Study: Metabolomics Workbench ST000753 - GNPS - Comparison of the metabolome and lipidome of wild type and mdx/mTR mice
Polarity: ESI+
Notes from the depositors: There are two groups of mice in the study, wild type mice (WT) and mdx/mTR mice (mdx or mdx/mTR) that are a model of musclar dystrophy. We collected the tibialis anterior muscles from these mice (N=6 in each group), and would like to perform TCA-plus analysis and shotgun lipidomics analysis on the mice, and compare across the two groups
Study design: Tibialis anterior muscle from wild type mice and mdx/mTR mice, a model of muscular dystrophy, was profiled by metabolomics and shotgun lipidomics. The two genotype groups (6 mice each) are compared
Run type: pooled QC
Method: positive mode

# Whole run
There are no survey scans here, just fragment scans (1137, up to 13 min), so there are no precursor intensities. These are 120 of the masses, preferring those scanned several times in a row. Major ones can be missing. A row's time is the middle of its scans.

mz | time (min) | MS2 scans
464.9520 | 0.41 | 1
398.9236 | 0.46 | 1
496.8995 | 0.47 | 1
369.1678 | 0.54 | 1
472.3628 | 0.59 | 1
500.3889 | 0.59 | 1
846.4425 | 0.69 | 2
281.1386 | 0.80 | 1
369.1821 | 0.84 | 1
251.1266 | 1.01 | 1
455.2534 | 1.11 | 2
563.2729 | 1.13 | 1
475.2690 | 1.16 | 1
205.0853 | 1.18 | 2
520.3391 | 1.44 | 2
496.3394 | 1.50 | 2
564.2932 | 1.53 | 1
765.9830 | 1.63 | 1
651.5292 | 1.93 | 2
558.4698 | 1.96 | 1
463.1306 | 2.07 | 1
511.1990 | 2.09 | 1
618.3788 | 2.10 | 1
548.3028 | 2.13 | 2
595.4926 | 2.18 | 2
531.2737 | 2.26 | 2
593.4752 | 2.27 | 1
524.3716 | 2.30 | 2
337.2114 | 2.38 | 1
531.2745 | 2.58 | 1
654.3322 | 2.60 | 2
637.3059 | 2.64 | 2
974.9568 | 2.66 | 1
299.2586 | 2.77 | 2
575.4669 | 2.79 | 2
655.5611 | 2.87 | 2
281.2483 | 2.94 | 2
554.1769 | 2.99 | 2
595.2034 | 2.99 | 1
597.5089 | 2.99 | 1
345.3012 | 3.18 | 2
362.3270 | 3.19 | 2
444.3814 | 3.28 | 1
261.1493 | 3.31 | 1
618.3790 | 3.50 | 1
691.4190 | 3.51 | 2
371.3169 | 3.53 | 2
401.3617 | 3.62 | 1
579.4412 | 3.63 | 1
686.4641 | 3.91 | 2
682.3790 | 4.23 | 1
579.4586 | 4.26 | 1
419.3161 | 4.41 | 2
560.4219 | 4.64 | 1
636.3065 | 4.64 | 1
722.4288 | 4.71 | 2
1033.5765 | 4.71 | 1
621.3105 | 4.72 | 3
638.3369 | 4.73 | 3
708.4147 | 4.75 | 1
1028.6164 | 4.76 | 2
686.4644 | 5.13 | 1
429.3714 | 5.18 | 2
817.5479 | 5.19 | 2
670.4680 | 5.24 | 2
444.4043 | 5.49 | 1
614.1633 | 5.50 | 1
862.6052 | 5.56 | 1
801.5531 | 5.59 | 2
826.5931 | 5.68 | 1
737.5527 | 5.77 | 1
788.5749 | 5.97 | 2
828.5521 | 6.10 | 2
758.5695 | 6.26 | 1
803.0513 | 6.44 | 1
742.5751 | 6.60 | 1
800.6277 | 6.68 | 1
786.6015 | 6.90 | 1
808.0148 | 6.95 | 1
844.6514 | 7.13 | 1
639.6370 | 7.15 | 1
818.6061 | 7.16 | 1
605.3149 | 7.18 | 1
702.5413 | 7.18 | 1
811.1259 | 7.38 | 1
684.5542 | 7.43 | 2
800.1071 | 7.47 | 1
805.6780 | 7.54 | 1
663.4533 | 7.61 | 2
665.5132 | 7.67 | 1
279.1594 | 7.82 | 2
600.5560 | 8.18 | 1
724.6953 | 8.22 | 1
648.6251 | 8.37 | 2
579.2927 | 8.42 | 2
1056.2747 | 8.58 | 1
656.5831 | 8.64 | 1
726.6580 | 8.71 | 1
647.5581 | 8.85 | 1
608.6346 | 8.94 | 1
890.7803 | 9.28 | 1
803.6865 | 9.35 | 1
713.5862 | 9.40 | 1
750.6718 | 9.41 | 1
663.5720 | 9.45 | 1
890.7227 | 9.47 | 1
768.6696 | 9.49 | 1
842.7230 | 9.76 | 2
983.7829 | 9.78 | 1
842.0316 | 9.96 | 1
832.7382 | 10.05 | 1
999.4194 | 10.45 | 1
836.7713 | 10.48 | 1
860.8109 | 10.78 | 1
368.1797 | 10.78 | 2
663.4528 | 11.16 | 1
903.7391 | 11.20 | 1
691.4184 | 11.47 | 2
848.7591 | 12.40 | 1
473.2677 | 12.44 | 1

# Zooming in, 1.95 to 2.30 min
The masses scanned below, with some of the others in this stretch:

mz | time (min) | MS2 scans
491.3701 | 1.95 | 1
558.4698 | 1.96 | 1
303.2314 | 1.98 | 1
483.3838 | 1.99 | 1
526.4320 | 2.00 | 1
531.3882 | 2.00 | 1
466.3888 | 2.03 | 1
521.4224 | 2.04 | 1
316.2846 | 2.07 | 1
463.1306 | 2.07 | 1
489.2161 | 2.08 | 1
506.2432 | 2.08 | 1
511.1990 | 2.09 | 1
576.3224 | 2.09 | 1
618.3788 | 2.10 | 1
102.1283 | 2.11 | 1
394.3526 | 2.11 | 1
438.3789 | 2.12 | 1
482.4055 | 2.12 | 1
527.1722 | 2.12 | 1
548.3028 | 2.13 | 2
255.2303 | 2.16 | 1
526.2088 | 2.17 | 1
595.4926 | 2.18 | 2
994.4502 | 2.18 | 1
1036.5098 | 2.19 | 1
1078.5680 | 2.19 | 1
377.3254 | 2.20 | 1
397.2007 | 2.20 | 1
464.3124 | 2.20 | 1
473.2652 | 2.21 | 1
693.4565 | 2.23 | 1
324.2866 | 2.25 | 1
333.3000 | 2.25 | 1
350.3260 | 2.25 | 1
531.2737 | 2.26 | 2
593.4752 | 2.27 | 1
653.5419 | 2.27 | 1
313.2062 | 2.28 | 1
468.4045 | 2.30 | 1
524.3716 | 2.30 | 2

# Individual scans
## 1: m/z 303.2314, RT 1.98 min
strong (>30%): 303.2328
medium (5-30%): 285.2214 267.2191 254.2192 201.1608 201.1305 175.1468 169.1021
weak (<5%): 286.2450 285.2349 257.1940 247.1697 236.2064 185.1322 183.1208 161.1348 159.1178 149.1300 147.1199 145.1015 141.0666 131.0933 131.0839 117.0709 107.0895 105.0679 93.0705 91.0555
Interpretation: Composition C20H31O2+; not identified further.

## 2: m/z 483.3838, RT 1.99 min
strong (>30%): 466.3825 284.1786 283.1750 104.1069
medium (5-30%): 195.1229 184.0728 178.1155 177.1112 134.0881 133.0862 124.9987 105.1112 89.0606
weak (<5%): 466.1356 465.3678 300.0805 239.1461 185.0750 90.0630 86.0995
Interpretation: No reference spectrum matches. Formula: undetermined. Fragments with one fitting formula: 133.0862 C6H13O3+, 104.1069 C5H14NO+, 89.0606 C4H9O2+. Often a marker: 133.0862 (polyethylene glycol unit), 104.1069 (choline), 89.0606 (polyethylene glycol unit); isomers are possible.

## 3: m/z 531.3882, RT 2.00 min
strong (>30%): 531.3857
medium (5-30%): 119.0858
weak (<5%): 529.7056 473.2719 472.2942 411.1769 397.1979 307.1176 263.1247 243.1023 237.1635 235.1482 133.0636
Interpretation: C27H56NaO8+; most likely C27H56O8 as [M+Na]+. No structure assigned. Likely class: Organooxygen compounds. This ion alone may not settle the call.
Assigned peaks:
  119.0858 C9H11+
  237.1635 C18H21+
  531.3857 precursor

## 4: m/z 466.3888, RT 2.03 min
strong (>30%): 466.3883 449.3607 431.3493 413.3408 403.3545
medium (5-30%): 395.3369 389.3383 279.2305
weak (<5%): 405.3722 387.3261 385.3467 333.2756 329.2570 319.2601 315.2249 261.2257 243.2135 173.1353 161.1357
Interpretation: Best ion formula, uncertain: C28H52NO4+. The call may need more than this one scan.

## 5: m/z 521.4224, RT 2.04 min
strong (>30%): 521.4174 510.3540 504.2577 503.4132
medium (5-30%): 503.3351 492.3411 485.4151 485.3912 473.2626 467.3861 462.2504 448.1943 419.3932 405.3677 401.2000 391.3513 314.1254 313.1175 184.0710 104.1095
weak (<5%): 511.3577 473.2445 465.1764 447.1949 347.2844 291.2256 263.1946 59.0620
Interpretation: Best ion formula, uncertain: C32H57O5+.

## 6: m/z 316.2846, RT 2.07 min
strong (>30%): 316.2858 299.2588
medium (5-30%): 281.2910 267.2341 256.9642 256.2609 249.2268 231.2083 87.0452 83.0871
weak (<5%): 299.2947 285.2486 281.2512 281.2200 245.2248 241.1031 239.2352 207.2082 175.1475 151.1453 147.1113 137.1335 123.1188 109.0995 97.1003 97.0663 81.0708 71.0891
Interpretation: Composition C18H38NO3+; not identified further. A better scan would help confirm this.

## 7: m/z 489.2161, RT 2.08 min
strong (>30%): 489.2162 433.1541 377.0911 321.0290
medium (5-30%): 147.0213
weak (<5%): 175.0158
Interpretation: Best ion formula, uncertain: C23H39O7P2+. This ion alone may not settle the call.
Assigned peaks:
  147.0213 C5H8O3P+
  321.0290 C11H15O7P2+
  377.0911 C15H23O7P2+
  433.1541 C19H31O7P2+ (loss of C4H8)
  489.2162 precursor

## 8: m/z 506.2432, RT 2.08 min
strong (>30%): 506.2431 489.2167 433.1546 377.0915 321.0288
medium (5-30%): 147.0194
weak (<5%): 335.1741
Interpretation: C23H42NO7P2+; most likely C23H38O7P2 as [M+NH4]+. No structure assigned.
Assigned peaks:
  321.0288 C11H15O7P2+
  377.0915 C15H23O7P2+
  433.1546 C19H31O7P2+ (loss of C4H11N)
  489.2167 C23H39O7P2+ (loss of NH3)
  506.2431 precursor
Chance of each structure for C23H38O7P2 [M+NH4]+:
  CC(C)(C)c1cc(C(C)(C)C)c(OP2OCC3(CO2)COP(=O)(O)OC3)c(C(C)(C)C)c1 (in silico) 0.18
  other 0.82

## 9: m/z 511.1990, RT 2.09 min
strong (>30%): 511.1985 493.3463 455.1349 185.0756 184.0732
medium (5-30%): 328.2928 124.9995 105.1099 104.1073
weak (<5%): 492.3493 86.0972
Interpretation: Comes out with scan 8, and together they fit one molecule, C23H38O7P2, as [M+NH4]+ there and [M+Na]+ here. Without that clue: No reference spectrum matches. Formula: undetermined. Losses from the precursor: C4H8 to 455.1349. Fragments with one fitting formula: 104.1073 C5H14NO+. Often a marker: 104.1073 (choline); isomers are possible.

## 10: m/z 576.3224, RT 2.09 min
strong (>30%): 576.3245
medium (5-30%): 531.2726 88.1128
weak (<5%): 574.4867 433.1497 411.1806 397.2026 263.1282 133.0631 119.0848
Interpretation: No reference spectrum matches. Formula: undetermined. Fragments with one fitting formula: 119.0848 C9H11+, 88.1128 C5H14N+.

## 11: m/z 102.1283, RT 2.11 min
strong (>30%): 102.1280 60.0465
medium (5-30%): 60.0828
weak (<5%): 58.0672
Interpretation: Best ion formula, uncertain: C6H16N+.

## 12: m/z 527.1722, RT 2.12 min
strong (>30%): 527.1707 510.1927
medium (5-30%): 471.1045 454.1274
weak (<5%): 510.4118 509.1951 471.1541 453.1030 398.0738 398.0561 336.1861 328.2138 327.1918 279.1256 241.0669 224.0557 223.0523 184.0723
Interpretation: Comes out with scan 8, and the two masses fit one molecule, C23H38O7P2, as [M+NH4]+ there and [M+K]+ here. The ion is then C23H38KO7P2+.

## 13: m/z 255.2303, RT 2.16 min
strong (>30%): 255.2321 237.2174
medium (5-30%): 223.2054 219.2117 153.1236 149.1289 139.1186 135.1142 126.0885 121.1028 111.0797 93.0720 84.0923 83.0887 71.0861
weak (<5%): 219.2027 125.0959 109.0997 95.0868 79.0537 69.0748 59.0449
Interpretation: Composition C16H31O2+; not identified further. A better scan would help confirm this.

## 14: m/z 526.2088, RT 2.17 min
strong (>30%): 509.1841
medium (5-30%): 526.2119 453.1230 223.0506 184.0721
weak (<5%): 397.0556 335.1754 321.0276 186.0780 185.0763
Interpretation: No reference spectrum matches. Ranked ion formulas (unconfirmed): C32H29N3NaO3+ 0.12. Losses from the precursor: NH3 to 509.1841.

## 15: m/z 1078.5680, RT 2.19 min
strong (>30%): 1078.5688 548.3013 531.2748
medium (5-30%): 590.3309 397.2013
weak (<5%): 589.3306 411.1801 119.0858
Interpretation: Best ion formula, uncertain: C66H80NO12+. This ion alone may not settle the call. Some main peaks are unassigned, so the spectrum may be mixed.

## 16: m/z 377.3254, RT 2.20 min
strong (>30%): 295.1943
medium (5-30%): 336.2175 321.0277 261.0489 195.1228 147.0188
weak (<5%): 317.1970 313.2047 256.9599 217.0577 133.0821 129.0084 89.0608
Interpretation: Best ion formula, uncertain: C21H45O5+. A better scan would help confirm this.

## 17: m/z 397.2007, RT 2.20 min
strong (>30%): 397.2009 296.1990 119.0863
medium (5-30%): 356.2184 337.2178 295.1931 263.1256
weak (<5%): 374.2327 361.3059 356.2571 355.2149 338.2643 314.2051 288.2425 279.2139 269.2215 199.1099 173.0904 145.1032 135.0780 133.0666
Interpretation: Best ion formula, uncertain: C24H29O5+. A better scan would help confirm this.

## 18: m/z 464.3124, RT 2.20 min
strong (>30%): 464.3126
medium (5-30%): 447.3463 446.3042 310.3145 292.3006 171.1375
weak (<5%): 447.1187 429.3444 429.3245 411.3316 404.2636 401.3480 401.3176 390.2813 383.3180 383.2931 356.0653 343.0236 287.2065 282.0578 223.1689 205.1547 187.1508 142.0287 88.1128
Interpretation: Probably LPE O-18:2, C23H46NO6P, as [M+H]+. A better scan would help confirm this.
Assigned peaks:
  88.1128 C5H14N+
  171.1375 C10H19O2+
  223.1689 C14H23O2+
  292.3006 C20H38N+
  446.3042 C23H45NO5P+ (loss of H2O)
  464.3126 precursor

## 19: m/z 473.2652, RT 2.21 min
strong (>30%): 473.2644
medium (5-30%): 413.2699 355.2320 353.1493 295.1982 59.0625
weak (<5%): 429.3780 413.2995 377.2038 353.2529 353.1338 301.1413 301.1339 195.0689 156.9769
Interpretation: Best ion formula, uncertain: C22H43NaO7P+. This ion alone may not settle the call.

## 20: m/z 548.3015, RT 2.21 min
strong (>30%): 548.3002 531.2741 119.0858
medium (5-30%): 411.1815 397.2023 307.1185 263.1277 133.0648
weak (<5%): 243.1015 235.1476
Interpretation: C33H42NO6+; most likely C33H38O6 as [M+NH4]+. No structure assigned.
Assigned peaks:
  119.0858 C9H11+
  133.0648 C9H9O+
  263.1277 C15H19O4+
  307.1185 C16H19O6+
  397.2023 C24H29O5+
  411.1815 C24H27O6+
  531.2741 C33H39O6+ (loss of NH3)
  548.3002 precursor

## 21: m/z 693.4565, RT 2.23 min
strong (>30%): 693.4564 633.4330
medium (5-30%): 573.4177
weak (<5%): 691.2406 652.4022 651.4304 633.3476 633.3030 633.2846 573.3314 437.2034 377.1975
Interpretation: Best ion formula, uncertain: C34H70KO11+. This ion alone may not settle the call.
Assigned peaks:
  633.4330 C32H66KO9+ (loss of C2H4O2)
  693.4564 precursor

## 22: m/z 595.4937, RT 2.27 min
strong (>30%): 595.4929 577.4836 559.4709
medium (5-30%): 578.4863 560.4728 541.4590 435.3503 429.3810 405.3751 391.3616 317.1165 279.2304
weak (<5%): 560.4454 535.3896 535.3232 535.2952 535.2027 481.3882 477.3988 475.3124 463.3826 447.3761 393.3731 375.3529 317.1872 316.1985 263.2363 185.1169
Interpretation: Best ion formula, uncertain: C36H67O6+. The call may need more than this one scan.
Assigned peaks:
  279.2304 C18H31O2+
  405.3751 C27H49O2+
  541.4590 C36H61O3+ (loss of 3 H2O)
  559.4709 C36H63O4+ (loss of 2 H2O)
  577.4836 C36H65O5+ (loss of H2O)
  595.4929 precursor
Chance of each structure for C36H66O6 [M+H]+:
  CCCCCCC(O)CC=CCCCCCCC(C(=O)O)C(=CCC(O)CCCCCC)CCCCCCCC(=O)O 0.10
  CCCCCCC(O)CC=CCCCCCCC(C(=O)O)C(=CCCCCCCCCO)CCCCCCCC(=O)O 0.04
  other 0.86

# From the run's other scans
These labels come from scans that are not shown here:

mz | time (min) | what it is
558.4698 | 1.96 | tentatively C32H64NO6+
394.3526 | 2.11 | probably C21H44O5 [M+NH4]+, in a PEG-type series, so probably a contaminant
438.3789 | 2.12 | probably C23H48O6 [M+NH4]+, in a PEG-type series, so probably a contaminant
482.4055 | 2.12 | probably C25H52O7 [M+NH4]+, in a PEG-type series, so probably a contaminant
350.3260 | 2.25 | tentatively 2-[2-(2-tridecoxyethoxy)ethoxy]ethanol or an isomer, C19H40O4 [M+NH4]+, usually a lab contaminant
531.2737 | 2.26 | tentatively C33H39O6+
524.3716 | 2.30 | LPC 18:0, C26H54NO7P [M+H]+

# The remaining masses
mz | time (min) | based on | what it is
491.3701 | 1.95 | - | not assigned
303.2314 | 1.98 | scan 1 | probably C20H31O2+
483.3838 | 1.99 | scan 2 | not assigned
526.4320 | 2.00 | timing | probably [M+NH4]+ of the molecule that gives 531.3882 (C27H56O8)
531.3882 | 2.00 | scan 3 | probably C27H56O8 [M+Na]+
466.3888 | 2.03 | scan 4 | tentatively C28H52NO4+
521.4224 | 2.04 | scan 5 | tentatively C32H57O5+
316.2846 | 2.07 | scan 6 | probably C18H38NO3+
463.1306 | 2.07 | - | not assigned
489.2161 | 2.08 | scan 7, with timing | probably [M+H]+ of the molecule that gives 506.2432 (C23H38O7P2)
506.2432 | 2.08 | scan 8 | probably C23H38O7P2 [M+NH4]+
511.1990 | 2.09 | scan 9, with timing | probably [M+Na]+ of the molecule that gives 506.2432 (C23H38O7P2)
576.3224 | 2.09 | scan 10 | not assigned
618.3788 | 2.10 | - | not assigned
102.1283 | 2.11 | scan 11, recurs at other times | tentatively C6H16N+ (perhaps background, or a peak's tail)
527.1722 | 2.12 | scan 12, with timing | probably [M+K]+ of the molecule that gives 506.2432 (C23H38O7P2)
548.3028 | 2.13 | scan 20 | probably C33H38O6 [M+NH4]+
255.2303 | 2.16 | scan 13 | probably C16H31O2+
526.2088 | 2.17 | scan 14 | not assigned
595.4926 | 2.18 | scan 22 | tentatively C36H67O6+
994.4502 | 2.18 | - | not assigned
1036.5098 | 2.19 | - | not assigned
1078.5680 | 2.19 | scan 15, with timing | probably [2M+NH4]+ of the molecule that gives 548.3028 (C33H38O6)
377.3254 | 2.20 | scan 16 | tentatively C21H45O5+
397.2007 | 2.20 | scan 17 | tentatively C24H29O5+
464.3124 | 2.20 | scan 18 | likely LPE O-18:2, C23H46NO6P [M+H]+
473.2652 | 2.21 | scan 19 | tentatively C22H43NaO7P+
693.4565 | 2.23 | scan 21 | tentatively C34H70KO11+
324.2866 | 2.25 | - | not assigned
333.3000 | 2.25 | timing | probably [M+H]+ of the molecule that gives 350.3260 (tentatively 2-[2-(2-tridecoxyethoxy)ethoxy]ethanol or an isomer), usually a lab contaminant
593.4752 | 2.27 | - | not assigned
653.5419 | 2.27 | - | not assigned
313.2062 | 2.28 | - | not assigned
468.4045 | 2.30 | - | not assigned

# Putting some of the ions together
- At 2.00 min, 2 masses probably come from one molecule, C27H56O8: 531.3882 [M+Na]+ and 526.4320 [M+NH4]+.
- At 2.08 min, 4 masses probably come from one molecule, C23H38O7P2: 506.2432 [M+NH4]+, 489.2161 [M+H]+, 511.1990 [M+Na]+ and 527.1722 [M+K]+.
- At 2.13 min, 2 masses probably come from one molecule, C33H38O6: 548.3028 [M+NH4]+ and 1078.5680 [2M+NH4]+.
- At 2.25 min, 2 masses probably come from one molecule, tentatively 2-[2-(2-tridecoxyethoxy)ethoxy]ethanol or an isomer (C19H40O4), usually a lab contaminant: 350.3260 [M+NH4]+ and 333.3000 [M+H]+.